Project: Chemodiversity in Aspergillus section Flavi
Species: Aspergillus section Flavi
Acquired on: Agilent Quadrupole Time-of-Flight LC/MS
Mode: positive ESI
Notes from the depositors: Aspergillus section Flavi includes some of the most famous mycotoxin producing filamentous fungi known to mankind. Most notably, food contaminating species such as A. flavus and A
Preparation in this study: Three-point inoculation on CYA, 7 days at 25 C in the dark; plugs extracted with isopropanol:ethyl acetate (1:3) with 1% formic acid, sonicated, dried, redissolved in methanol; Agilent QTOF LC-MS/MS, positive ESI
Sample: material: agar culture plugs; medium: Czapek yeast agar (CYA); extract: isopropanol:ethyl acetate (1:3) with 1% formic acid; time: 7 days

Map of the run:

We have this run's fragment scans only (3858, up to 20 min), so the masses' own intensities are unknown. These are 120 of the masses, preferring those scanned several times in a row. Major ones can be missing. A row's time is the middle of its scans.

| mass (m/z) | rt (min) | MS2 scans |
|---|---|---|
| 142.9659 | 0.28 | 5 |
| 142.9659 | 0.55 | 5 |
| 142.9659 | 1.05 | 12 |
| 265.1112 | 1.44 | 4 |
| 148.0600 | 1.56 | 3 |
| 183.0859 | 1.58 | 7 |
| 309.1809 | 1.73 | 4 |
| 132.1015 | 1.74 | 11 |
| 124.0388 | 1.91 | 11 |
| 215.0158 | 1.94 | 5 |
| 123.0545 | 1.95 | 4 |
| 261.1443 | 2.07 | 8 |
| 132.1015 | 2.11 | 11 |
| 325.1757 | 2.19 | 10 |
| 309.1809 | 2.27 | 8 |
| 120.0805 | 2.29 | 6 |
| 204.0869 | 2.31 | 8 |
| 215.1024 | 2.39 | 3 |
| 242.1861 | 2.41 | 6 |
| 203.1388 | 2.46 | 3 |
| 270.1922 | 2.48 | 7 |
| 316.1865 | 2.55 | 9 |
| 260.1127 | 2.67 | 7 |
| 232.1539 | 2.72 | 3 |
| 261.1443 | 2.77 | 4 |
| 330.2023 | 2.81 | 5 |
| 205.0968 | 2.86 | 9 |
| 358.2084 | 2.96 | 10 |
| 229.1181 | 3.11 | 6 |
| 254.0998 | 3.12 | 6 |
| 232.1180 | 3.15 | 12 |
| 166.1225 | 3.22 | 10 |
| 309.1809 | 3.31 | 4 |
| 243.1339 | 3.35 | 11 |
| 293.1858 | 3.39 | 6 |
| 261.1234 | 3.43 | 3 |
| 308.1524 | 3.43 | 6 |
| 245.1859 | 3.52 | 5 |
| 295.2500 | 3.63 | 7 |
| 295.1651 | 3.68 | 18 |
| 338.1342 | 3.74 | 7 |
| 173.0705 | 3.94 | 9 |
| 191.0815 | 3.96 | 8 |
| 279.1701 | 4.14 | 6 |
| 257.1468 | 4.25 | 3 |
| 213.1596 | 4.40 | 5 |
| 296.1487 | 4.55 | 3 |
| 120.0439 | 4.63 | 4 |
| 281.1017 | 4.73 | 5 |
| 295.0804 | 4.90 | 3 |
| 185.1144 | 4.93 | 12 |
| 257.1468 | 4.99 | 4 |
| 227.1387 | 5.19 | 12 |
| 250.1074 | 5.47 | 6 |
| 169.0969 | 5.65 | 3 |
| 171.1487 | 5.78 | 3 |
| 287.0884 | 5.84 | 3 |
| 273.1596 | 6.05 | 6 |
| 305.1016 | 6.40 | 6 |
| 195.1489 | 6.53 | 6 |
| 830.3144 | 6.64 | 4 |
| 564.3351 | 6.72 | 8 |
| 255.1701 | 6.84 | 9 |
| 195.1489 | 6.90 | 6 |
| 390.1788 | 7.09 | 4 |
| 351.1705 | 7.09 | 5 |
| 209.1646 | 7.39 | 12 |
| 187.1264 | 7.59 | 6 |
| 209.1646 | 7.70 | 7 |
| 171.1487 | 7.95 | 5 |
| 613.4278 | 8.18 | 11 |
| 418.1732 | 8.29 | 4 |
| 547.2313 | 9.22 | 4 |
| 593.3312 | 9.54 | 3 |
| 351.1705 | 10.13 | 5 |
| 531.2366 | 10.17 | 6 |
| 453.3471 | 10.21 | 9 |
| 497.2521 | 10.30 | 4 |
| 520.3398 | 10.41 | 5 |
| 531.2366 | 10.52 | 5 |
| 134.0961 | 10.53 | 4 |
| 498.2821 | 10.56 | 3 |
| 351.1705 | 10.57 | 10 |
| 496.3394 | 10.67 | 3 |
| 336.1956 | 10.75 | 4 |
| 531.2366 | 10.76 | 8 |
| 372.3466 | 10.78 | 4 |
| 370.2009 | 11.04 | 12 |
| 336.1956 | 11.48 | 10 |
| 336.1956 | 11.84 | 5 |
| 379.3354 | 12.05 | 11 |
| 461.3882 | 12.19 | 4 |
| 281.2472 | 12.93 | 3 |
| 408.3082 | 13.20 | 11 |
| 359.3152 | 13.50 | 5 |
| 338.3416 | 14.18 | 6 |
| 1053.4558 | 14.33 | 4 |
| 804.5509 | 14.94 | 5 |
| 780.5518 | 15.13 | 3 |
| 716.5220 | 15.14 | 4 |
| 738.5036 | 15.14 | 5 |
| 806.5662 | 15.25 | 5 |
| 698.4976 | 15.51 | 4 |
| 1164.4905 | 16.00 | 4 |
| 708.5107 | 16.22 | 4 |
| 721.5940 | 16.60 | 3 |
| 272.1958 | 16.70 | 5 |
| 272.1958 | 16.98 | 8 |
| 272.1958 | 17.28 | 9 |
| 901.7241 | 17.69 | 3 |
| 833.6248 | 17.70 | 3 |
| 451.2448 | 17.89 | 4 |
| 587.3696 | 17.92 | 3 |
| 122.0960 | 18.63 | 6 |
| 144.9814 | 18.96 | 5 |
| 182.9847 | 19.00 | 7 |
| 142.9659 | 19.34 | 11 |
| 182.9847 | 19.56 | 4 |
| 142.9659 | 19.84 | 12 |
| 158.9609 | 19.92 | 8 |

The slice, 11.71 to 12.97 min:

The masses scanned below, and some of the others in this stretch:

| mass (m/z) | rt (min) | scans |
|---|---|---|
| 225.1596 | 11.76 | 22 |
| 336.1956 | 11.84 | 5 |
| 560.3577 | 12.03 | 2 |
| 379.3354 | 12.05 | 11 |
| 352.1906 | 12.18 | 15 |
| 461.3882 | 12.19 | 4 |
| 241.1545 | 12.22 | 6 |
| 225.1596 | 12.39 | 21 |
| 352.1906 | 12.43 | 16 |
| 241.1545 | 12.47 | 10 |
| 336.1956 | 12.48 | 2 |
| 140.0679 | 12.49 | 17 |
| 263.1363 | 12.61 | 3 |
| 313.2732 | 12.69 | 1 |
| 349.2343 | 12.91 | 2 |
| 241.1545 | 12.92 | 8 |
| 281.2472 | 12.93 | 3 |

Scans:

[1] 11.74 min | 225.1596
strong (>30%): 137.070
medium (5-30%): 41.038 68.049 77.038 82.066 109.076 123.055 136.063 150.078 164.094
C12H21N2O2+; most likely C12H20N2O2 as [M+H]+. No structure assigned.
Possible structures for C12H20N2O2 [M+H]+ (probability):
- 0.50 Aspergillic acid, CCC(C)c1cnc(CC(C)C)c(=O)n1O
- 0.09 3,6-di(butan-2-yl)-1-hydroxypyrazin-2-one, CCC(C)c1ncc(C(C)CC)n(O)c1=O
- 0.41 not listed
Peak formulas, by exact mass:
- 41.038 = C3H5+
- 68.049 = C4H6N+
- 77.038 = C6H5+
- 82.066 = C5H8N+
- 109.076 = C6H9N2+
- 123.055 = C6H7N2O+
- 136.063 = C7H8N2O+•
- 137.070 = C7H9N2O+
- 150.078 = C8H10N2O+•
- 164.094 = C9H12N2O+•

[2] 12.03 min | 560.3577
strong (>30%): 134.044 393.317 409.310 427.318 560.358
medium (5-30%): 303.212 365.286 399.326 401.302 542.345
Ion formula probably C32H50NO7+.
Peak formulas, by exact mass:
- 134.044 = C4H8NO4+
- 303.212 = C23H27+
- 393.317 = C28H41O+
- 399.326 = C27H43O2+
- 401.302 = C26H41O3+
- 409.310 = C28H41O2+
- 427.318 = C28H43O3+
- 542.345 = C32H48NO6+
- 560.358 = C32H50NO7+ (precursor)

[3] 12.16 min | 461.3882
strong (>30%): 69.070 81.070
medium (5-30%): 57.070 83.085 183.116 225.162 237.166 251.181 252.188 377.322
Fragments with one fitting formula: 83.085 C6H11+, 81.070 C6H9+, 69.070 C5H9+, 57.070 C4H9+. No confident formula. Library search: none.

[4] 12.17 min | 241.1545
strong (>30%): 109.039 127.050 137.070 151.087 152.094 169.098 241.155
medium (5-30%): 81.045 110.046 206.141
C12H21N2O3+; most likely C12H20N2O3 as [M+H]+. No structure assigned. Likely class: Diazines.
Possible structures for C12H20N2O3 [M+H]+ (probability):
- 0.19 Neohydroxyaspergillic Acid, CC(C)Cc1ncc(C(O)C(C)C)n(O)c1=O
- 0.16 CCC(C)(O)c1cnc(CC(C)C)c(=O)n1O
- 0.65 not listed
Peak formulas, by exact mass:
- 81.045 = C4H5N2+
- 109.039 = C5H5N2O+
- 110.046 = C5H6N2O+•
- 127.050 = C5H7N2O2+
- 137.070 = C7H9N2O+
- 151.087 = C8H11N2O+
- 152.094 = C8H12N2O+•
- 206.141 = C12H18N2O+•
- 241.155 = C12H21N2O3+ (precursor)

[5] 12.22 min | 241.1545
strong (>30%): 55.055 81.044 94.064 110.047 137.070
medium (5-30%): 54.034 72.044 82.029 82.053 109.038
C12H21N2O3+; most likely C12H20N2O3 as [M+H]+. No structure assigned. Likely class: Diazines.
Possible structures for C12H20N2O3 [M+H]+ (probability):
- 0.23 CCC(C)(O)c1cnc(CC(C)C)c(=O)n1O
- 0.19 Neohydroxyaspergillic Acid, CC(C)Cc1ncc(C(O)C(C)C)n(O)c1=O
- 0.58 not listed
Peak formulas, by exact mass:
- 54.034 = C3H4N+
- 55.055 = C4H7+
- 72.044 = C3H6NO+
- 81.044 = C4H5N2+
- 82.029 = C4H4NO+
- 94.064 = C6H8N+
- 109.038 = C5H5N2O+
- 110.047 = C5H6N2O+•
- 137.070 = C7H9N2O+

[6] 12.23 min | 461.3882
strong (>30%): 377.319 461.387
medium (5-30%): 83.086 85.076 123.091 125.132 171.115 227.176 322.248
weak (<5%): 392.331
Ion formula probably C32H49N2+.
Peak formulas, by exact mass:
- 83.086 = C6H11+
- 85.076 = C4H9N2+
- 123.091 = C7H11N2+
- 125.132 = C9H17+
- 377.319 = C28H41+
- 392.331 = C28H42N+
- 461.387 = C32H49N2+ (precursor)

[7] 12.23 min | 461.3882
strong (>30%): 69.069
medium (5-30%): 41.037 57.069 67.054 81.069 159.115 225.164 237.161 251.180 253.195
Fragments with one fitting formula: 81.069 C6H9+, 69.069 C5H9+, 67.054 C5H7+, 57.069 C4H9+. Formula candidates: C32H49N2+ 0.37. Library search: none.

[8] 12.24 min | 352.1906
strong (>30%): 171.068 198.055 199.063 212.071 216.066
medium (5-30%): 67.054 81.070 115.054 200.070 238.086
Ion formula probably C22H26NO3+.
Peak formulas, by exact mass:
- 67.054 = C5H7+
- 81.070 = C6H9+
- 115.054 = C9H7+
- 171.068 = C11H9NO+•
- 198.055 = C12H8NO2+
- 199.063 = C12H9NO2+•
- 200.070 = C12H10NO2+
- 212.071 = C13H10NO2+
- 216.066 = C12H10NO3+
- 238.086 = C15H12NO2+

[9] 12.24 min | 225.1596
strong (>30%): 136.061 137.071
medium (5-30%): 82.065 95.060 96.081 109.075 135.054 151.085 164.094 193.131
C12H21N2O2+; most likely C12H20N2O2 as [M+H]+. No structure assigned.
Possible structures for C12H20N2O2 [M+H]+ (probability):
- 0.50 Aspergillic acid, CCC(C)c1cnc(CC(C)C)c(=O)n1O
- 0.09 3,6-di(butan-2-yl)-1-hydroxypyrazin-2-one, CCC(C)c1ncc(C(C)CC)n(O)c1=O
- 0.41 not listed
Peak formulas, by exact mass:
- 82.065 = C5H8N+
- 95.060 = C5H7N2+
- 96.081 = C6H10N+
- 109.075 = C6H9N2+
- 137.071 = C7H9N2O+
- 151.085 = C8H11N2O+
- 164.094 = C9H12N2O+•

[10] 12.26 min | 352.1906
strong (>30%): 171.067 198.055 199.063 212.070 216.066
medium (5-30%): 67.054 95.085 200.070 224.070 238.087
Ion formula probably C22H26NO3+.
Peak formulas, by exact mass:
- 67.054 = C5H7+
- 95.085 = C7H11+
- 171.067 = C11H9NO+•
- 198.055 = C12H8NO2+
- 199.063 = C12H9NO2+•
- 200.070 = C12H10NO2+
- 212.070 = C13H10NO2+
- 216.066 = C12H10NO3+
- 224.070 = C14H10NO2+
- 238.087 = C15H12NO2+

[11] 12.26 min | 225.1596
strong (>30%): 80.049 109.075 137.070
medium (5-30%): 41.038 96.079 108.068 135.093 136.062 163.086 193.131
C12H21N2O2+; most likely C12H20N2O2 as [M+H]+. No structure assigned.
Possible structures for C12H20N2O2 [M+H]+ (probability):
- 0.50 Aspergillic acid, CCC(C)c1cnc(CC(C)C)c(=O)n1O
- 0.09 3,6-di(butan-2-yl)-1-hydroxypyrazin-2-one, CCC(C)c1ncc(C(C)CC)n(O)c1=O
- 0.41 not listed
Peak formulas, by exact mass:
- 41.038 = C3H5+
- 80.049 = C5H6N+
- 108.068 = C6H8N2+•
- 109.075 = C6H9N2+
- 136.062 = C7H8N2O+•
- 137.070 = C7H9N2O+
- 163.086 = C9H11N2O+

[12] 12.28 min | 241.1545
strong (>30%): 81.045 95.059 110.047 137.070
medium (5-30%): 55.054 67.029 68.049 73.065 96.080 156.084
C12H21N2O3+; most likely C12H20N2O3 as [M+H]+. No structure assigned.
Possible structures for C12H20N2O3 [M+H]+ (probability):
- 0.23 CCC(C)(O)c1cnc(CC(C)C)c(=O)n1O
- 0.19 Neohydroxyaspergillic Acid, CC(C)Cc1ncc(C(O)C(C)C)n(O)c1=O
- 0.58 not listed
Peak formulas, by exact mass:
- 55.054 = C4H7+
- 67.029 = C3H3N2+
- 68.049 = C4H6N+
- 73.065 = C4H9O+
- 81.045 = C4H5N2+
- 96.080 = C6H10N+
- 110.047 = C5H6N2O+•
- 137.070 = C7H9N2O+

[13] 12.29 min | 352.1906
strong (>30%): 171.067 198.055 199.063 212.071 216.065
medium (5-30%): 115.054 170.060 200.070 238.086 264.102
Ion formula probably C22H26NO3+.
Peak formulas, by exact mass:
- 115.054 = C9H7+
- 170.060 = C11H8NO+
- 171.067 = C11H9NO+•
- 198.055 = C12H8NO2+
- 199.063 = C12H9NO2+•
- 200.070 = C12H10NO2+
- 212.071 = C13H10NO2+
- 216.065 = C12H10NO3+
- 238.086 = C15H12NO2+
- 264.102 = C17H14NO2+

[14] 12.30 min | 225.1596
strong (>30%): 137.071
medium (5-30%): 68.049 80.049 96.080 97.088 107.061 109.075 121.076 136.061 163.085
C12H21N2O2+; most likely C12H20N2O2 as [M+H]+. No structure assigned.
Possible structures for C12H20N2O2 [M+H]+ (probability):
- 0.50 Aspergillic acid, CCC(C)c1cnc(CC(C)C)c(=O)n1O
- 0.09 3,6-di(butan-2-yl)-1-hydroxypyrazin-2-one, CCC(C)c1ncc(C(C)CC)n(O)c1=O
- 0.41 not listed
Peak formulas, by exact mass:
- 68.049 = C4H6N+
- 80.049 = C5H6N+
- 96.080 = C6H10N+
- 107.061 = C6H7N2+
- 109.075 = C6H9N2+
- 121.076 = C7H9N2+
- 137.071 = C7H9N2O+

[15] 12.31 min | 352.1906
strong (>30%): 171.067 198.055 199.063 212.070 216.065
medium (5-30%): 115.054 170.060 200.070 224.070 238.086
Ion formula probably C22H26NO3+.
Peak formulas, by exact mass:
- 115.054 = C9H7+
- 170.060 = C11H8NO+
- 171.067 = C11H9NO+•
- 198.055 = C12H8NO2+
- 199.063 = C12H9NO2+•
- 200.070 = C12H10NO2+
- 212.070 = C13H10NO2+
- 216.065 = C12H10NO3+
- 224.070 = C14H10NO2+
- 238.086 = C15H12NO2+

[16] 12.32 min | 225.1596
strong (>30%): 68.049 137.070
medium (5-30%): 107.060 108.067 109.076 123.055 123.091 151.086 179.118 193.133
C12H21N2O2+; most likely C12H20N2O2 as [M+H]+. No structure assigned.
Possible structures for C12H20N2O2 [M+H]+ (probability):
- 0.50 Aspergillic acid, CCC(C)c1cnc(CC(C)C)c(=O)n1O
- 0.09 3,6-di(butan-2-yl)-1-hydroxypyrazin-2-one, CCC(C)c1ncc(C(C)CC)n(O)c1=O
- 0.41 not listed
Peak formulas, by exact mass:
- 68.049 = C4H6N+
- 107.060 = C6H7N2+
- 108.067 = C6H8N2+•
- 109.076 = C6H9N2+
- 123.055 = C6H7N2O+
- 123.091 = C7H11N2+
- 137.070 = C7H9N2O+
- 151.086 = C8H11N2O+
- 179.118 = C10H15N2O+
- 193.133 = C11H17N2O+

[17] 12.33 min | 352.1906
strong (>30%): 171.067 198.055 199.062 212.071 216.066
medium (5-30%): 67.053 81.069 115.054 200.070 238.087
Ion formula probably C22H26NO3+.
Peak formulas, by exact mass:
- 67.053 = C5H7+
- 81.069 = C6H9+
- 115.054 = C9H7+
- 171.067 = C11H9NO+•
- 198.055 = C12H8NO2+
- 199.062 = C12H9NO2+•
- 200.070 = C12H10NO2+
- 212.071 = C13H10NO2+
- 216.066 = C12H10NO3+
- 238.087 = C15H12NO2+

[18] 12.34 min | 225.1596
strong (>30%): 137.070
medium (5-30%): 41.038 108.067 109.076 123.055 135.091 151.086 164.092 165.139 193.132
C12H21N2O2+; most likely C12H20N2O2 as [M+H]+. No structure assigned.
Possible structures for C12H20N2O2 [M+H]+ (probability):
- 0.50 Aspergillic acid, CCC(C)c1cnc(CC(C)C)c(=O)n1O
- 0.09 3,6-di(butan-2-yl)-1-hydroxypyrazin-2-one, CCC(C)c1ncc(C(C)CC)n(O)c1=O
- 0.41 not listed
Peak formulas, by exact mass:
- 41.038 = C3H5+
- 108.067 = C6H8N2+•
- 109.076 = C6H9N2+
- 123.055 = C6H7N2O+
- 135.091 = C8H11N2+
- 137.070 = C7H9N2O+
- 151.086 = C8H11N2O+
- 165.139 = C10H17N2+
- 193.132 = C11H17N2O+

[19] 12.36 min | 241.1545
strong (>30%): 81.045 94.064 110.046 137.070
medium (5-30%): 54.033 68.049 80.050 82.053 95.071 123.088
C12H21N2O3+; most likely C12H20N2O3 as [M+H]+. No structure assigned. Likely class: Diazines.
Possible structures for C12H20N2O3 [M+H]+ (probability):
- 0.23 CCC(C)(O)c1cnc(CC(C)C)c(=O)n1O
- 0.19 Neohydroxyaspergillic Acid, CC(C)Cc1ncc(C(O)C(C)C)n(O)c1=O
- 0.58 not listed
Peak formulas, by exact mass:
- 54.033 = C3H4N+
- 68.049 = C4H6N+
- 80.050 = C5H6N+
- 81.045 = C4H5N2+
- 94.064 = C6H8N+
- 110.046 = C5H6N2O+•
- 137.070 = C7H9N2O+

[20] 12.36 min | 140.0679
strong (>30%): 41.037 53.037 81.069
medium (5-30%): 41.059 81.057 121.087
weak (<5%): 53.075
Ion formula probably C5H11NNaO2+. This scan alone may not settle the call.

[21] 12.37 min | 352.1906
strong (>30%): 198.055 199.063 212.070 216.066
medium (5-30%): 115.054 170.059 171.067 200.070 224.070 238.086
Ion formula probably C22H26NO3+.
Peak formulas, by exact mass:
- 115.054 = C9H7+
- 170.059 = C11H8NO+
- 171.067 = C11H9NO+•
- 198.055 = C12H8NO2+
- 199.063 = C12H9NO2+•
- 200.070 = C12H10NO2+
- 212.070 = C13H10NO2+
- 216.066 = C12H10NO3+
- 224.070 = C14H10NO2+
- 238.086 = C15H12NO2+

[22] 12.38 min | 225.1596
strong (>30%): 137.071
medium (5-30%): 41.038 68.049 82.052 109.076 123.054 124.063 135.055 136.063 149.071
Ion formula probably C12H21N2O2+.
Possible structures for C12H20N2O2 [M+H]+ (probability):
- 0.20 Deoxyneo-beta-hydroxyaspergillic acid, CC(C)Cc1ncc(CC(C)(C)O)[nH]c1=O
- 0.03 3-ethyl-1-(6-methoxypyridazin-3-yl)pentan-1-ol, CCC(CC)CC(O)c1ccc(OC)nn1
- 0.77 not listed
Peak formulas, by exact mass:
- 41.038 = C3H5+
- 68.049 = C4H6N+
- 109.076 = C6H9N2+
- 123.054 = C6H7N2O+
- 124.063 = C6H8N2O+•
- 136.063 = C7H8N2O+•
- 137.071 = C7H9N2O+

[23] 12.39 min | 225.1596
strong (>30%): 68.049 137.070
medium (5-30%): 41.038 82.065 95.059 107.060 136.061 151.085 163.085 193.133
C12H21N2O2+; most likely C12H20N2O2 as [M+H]+. No structure assigned.
Possible structures for C12H20N2O2 [M+H]+ (probability):
- 0.50 Aspergillic acid, CCC(C)c1cnc(CC(C)C)c(=O)n1O
- 0.09 3,6-di(butan-2-yl)-1-hydroxypyrazin-2-one, CCC(C)c1ncc(C(C)CC)n(O)c1=O
- 0.41 not listed
Peak formulas, by exact mass:
- 41.038 = C3H5+
- 68.049 = C4H6N+
- 82.065 = C5H8N+
- 95.059 = C5H7N2+
- 107.060 = C6H7N2+
- 137.070 = C7H9N2O+
- 151.085 = C8H11N2O+
- 193.133 = C11H17N2O+

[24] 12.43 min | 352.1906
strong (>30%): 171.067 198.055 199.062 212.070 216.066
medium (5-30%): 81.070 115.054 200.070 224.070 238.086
Ion formula probably C22H26NO3+.
Peak formulas, by exact mass:
- 81.070 = C6H9+
- 115.054 = C9H7+
- 171.067 = C11H9NO+•
- 198.055 = C12H8NO2+
- 199.062 = C12H9NO2+•
- 200.070 = C12H10NO2+
- 212.070 = C13H10NO2+
- 216.066 = C12H10NO3+
- 224.070 = C14H10NO2+
- 238.086 = C15H12NO2+

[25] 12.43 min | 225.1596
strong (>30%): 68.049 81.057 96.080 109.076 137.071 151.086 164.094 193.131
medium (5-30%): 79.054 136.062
C12H21N2O2+; most likely C12H20N2O2 as [M+H]+. No structure assigned.
Possible structures for C12H20N2O2 [M+H]+ (probability):
- 0.50 Aspergillic acid, CCC(C)c1cnc(CC(C)C)c(=O)n1O
- 0.09 3,6-di(butan-2-yl)-1-hydroxypyrazin-2-one, CCC(C)c1ncc(C(C)CC)n(O)c1=O
- 0.41 not listed
Peak formulas, by exact mass:
- 68.049 = C4H6N+
- 79.054 = C6H7+
- 96.080 = C6H10N+
- 109.076 = C6H9N2+
- 136.062 = C7H8N2O+•
- 137.071 = C7H9N2O+
- 151.086 = C8H11N2O+
- 164.094 = C9H12N2O+•

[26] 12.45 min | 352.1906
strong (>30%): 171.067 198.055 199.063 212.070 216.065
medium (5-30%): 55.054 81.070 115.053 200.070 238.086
Ion formula probably C22H26NO3+.
Peak formulas, by exact mass:
- 55.054 = C4H7+
- 81.070 = C6H9+
- 115.053 = C9H7+
- 171.067 = C11H9NO+•
- 198.055 = C12H8NO2+
- 199.063 = C12H9NO2+•
- 200.070 = C12H10NO2+
- 212.070 = C13H10NO2+
- 216.065 = C12H10NO3+
- 238.086 = C15H12NO2+

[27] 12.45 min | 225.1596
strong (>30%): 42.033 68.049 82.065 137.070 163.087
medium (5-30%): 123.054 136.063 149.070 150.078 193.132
C12H21N2O2+; most likely C12H20N2O2 as [M+H]+. No structure assigned.
Possible structures for C12H20N2O2 [M+H]+ (probability):
- 0.50 Aspergillic acid, CCC(C)c1cnc(CC(C)C)c(=O)n1O
- 0.09 3,6-di(butan-2-yl)-1-hydroxypyrazin-2-one, CCC(C)c1ncc(C(C)CC)n(O)c1=O
- 0.41 not listed
Peak formulas, by exact mass:
- 42.033 = C2H4N+
- 68.049 = C4H6N+
- 82.065 = C5H8N+
- 123.054 = C6H7N2O+
- 136.063 = C7H8N2O+•
- 137.070 = C7H9N2O+
- 150.078 = C8H10N2O+•
- 163.087 = C9H11N2O+
- 193.132 = C11H17N2O+

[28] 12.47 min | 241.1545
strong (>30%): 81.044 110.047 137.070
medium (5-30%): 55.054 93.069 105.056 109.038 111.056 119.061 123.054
Ion formula probably C12H21N2O3+.
Possible structures for C12H20N2O3 [M+H]+ (probability):
- 0.11 CC(C)Cc1ncc(C(O)C(C)C)[n+]([O-])c1O
- 0.09 Neohydroxyaspergillic Acid, CC(C)Cc1ncc(C(O)C(C)C)n(O)c1=O
- 0.08 Pirbuterol, CC(C)(C)NCC(O)c1ccc(O)c(CO)n1
- 0.04 CCC(O)(CO)c1cnc(CC(C)C)c(=O)[nH]1 (in silico)
- 0.68 not listed
Peak formulas, by exact mass:
- 55.054 = C4H7+
- 81.044 = C4H5N2+
- 93.069 = C7H9+
- 105.056 = C7H7N+•
- 110.047 = C5H6N2O+•
- 111.056 = C5H7N2O+
- 119.061 = C7H7N2+
- 123.054 = C6H7N2O+
- 137.070 = C7H9N2O+

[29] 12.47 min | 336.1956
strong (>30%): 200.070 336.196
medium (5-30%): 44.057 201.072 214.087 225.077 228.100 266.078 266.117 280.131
[M+H]+ of C22H25NO2; best candidate, uncertain: CC=CC1Oc2c(-c3ccccc3)c[nH]c(=O)c2C2C(C)CCCC12.
Possible structures for C22H25NO2 [M+H]+ (probability):
- 0.55 CC=CC1Oc2c(-c3ccccc3)c[nH]c(=O)c2C2C(C)CCCC12
- 0.03 CC1CCCC2C=CC(C)C3(C(=O)NC=C(c4ccccc4)C3=O)C12
- 0.42 not listed
Peak formulas, by exact mass:
- 200.070 = C12H10NO2+
- 214.087 = C13H12NO2+
- 228.100 = C14H14NO2+
- 266.117 = C17H16NO2+
- 280.131 = C18H18NO2+
- 336.196 = C22H26NO2+ (precursor)

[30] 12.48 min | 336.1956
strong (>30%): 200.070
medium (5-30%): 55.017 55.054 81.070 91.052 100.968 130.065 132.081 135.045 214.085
[M+H]+ of C22H25NO2; a weak lead is CC=CC1Oc2c(-c3ccccc3)c[nH]c(=O)c2C2C(C)CCCC12 or something close to it.
Possible structures for C22H25NO2 [M+H]+ (probability):
- 0.34 CC=CC1Oc2c(-c3ccccc3)c[nH]c(=O)c2C2C(C)CCCC12
- 0.13 CC1CCCC2C=CC(C)C3(C(=O)NC=C(c4ccccc4)C3=O)C12
- 0.03 CC=CC1Oc2c(-c3ccccc3)c[nH]c(=O)c2C2CC(C)CCC12
- 0.03 C=C1CC(C)CC2(C)C(C)Oc3c(-c4ccccc4)c[nH]c(=O)c3C12 (in silico)
- 0.47 not listed
Peak formulas, by exact mass:
- 55.017 = C3H3O+
- 55.054 = C4H7+
- 81.070 = C6H9+
- 130.065 = C9H8N+
- 132.081 = C9H10N+
- 200.070 = C12H10NO2+
- 214.085 = C13H12NO2+

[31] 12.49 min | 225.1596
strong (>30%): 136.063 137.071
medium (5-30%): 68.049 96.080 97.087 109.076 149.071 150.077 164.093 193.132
C12H21N2O2+; most likely C12H20N2O2 as [M+H]+. No structure assigned.
Possible structures for C12H20N2O2 [M+H]+ (probability):
- 0.50 Aspergillic acid, CCC(C)c1cnc(CC(C)C)c(=O)n1O
- 0.09 3,6-di(butan-2-yl)-1-hydroxypyrazin-2-one, CCC(C)c1ncc(C(C)CC)n(O)c1=O
- 0.41 not listed
Peak formulas, by exact mass:
- 68.049 = C4H6N+
- 96.080 = C6H10N+
- 109.076 = C6H9N2+
- 136.063 = C7H8N2O+•
- 137.071 = C7H9N2O+
- 193.132 = C11H17N2O+

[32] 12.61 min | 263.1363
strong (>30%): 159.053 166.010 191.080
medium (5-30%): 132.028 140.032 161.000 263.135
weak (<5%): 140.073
C12H20N2NaO3+; most likely C12H20N2O3 as [M+Na]+. No structure assigned.
Peak formulas, by exact mass:
- 132.028 = C5H5N2NaO+•
- 140.032 = C4H7NNaO3+
- 159.053 = C7H8N2NaO+
- 191.080 = C8H12N2NaO2+
- 263.135 = C12H20N2NaO3+ (precursor)

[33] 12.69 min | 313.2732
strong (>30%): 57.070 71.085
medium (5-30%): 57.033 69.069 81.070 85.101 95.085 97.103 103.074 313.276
Likely the lipid MG 16:0 (C19H38O4, [M+H-H2O]+).
Peak formulas, by exact mass:
- 57.033 = C3H5O+
- 57.070 = C4H9+
- 71.085 = C5H11+
- 81.070 = C6H9+
- 85.101 = C6H13+
- 95.085 = C7H11+
- 313.276 = C19H37O3+ (precursor)

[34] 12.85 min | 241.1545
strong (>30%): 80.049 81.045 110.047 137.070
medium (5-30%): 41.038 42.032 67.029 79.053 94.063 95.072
C12H21N2O3+; most likely C12H20N2O3 as [M+H]+. No structure assigned. Likely class: Diazines.
Possible structures for C12H20N2O3 [M+H]+ (probability):
- 0.23 CCC(C)(O)c1cnc(CC(C)C)c(=O)n1O
- 0.19 Neohydroxyaspergillic Acid, CC(C)Cc1ncc(C(O)C(C)C)n(O)c1=O
- 0.58 not listed
Peak formulas, by exact mass:
- 41.038 = C3H5+
- 67.029 = C3H3N2+
- 79.053 = C6H7+
- 80.049 = C5H6N+
- 81.045 = C4H5N2+
- 110.047 = C5H6N2O+•
- 137.070 = C7H9N2O+

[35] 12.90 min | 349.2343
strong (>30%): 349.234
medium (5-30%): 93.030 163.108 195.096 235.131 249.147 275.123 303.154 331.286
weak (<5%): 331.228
Ion formula probably C19H34NaO4+. Another ion of the same compound would help confirm this.
Peak formulas, by exact mass:
- 93.030 = C4H6NaO+
- 163.108 = C9H16NaO+
- 235.131 = C12H20NaO3+
- 249.147 = C13H22NaO3+
- 349.234 = C19H34NaO4+ (precursor)

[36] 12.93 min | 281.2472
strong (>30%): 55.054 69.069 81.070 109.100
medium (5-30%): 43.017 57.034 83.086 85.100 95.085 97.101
Likely the lipid FA 18:2 (C18H32O2, [M+H]+).
Peak formulas, by exact mass:
- 43.017 = C2H3O+
- 55.054 = C4H7+
- 57.034 = C3H5O+
- 69.069 = C5H9+
- 81.070 = C6H9+
- 83.086 = C6H11+
- 85.100 = C6H13+
- 95.085 = C7H11+
- 97.101 = C7H13+
- 109.100 = C8H13+

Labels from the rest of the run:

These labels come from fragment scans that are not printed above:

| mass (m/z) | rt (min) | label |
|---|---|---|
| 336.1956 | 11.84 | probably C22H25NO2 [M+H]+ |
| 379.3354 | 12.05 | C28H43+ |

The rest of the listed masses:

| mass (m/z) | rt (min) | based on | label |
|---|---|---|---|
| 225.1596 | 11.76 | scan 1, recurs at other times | probably C12H20N2O2 [M+H]+ (perhaps background, or a peak's tail) |
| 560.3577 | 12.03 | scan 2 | tentatively C32H50NO7+ |
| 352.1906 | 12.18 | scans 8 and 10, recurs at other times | tentatively C22H26NO3+ (perhaps background, or a peak's tail) |
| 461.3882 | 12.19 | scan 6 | tentatively C32H49N2+ |
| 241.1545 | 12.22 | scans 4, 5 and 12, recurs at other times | probably C12H20N2O3 [M+H]+ (perhaps background, or a peak's tail) |
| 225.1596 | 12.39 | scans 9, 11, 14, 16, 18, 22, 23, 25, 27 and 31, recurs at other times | probably C12H20N2O2 [M+H]+ (perhaps background, or a peak's tail) |
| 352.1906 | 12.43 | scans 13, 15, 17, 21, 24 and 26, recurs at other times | tentatively C22H26NO3+ (perhaps background, or a peak's tail) |
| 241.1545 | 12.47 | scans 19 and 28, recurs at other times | probably C12H20N2O3 [M+H]+ (perhaps background, or a peak's tail) |
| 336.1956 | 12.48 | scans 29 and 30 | tentatively CC=CC1Oc2c(-c3ccccc3)c[nH]c(=O)c2C2C(C)CCCC12, C22H25NO2 [M+H]+ |
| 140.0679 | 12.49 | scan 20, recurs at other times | tentatively C5H11NNaO2+ (perhaps background, or a peak's tail) |
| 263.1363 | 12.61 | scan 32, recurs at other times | probably C12H20N2O3 [M+Na]+ (perhaps background, or a peak's tail) |
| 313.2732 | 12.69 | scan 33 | likely MG 16:0, C19H38O4 [M+H-H2O]+ |
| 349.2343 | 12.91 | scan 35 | tentatively C19H34NaO4+ |
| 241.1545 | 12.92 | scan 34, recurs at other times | probably C12H20N2O3 [M+H]+ (perhaps background, or a peak's tail) |
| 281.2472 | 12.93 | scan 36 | likely FA 18:2, C18H32O2 [M+H]+ |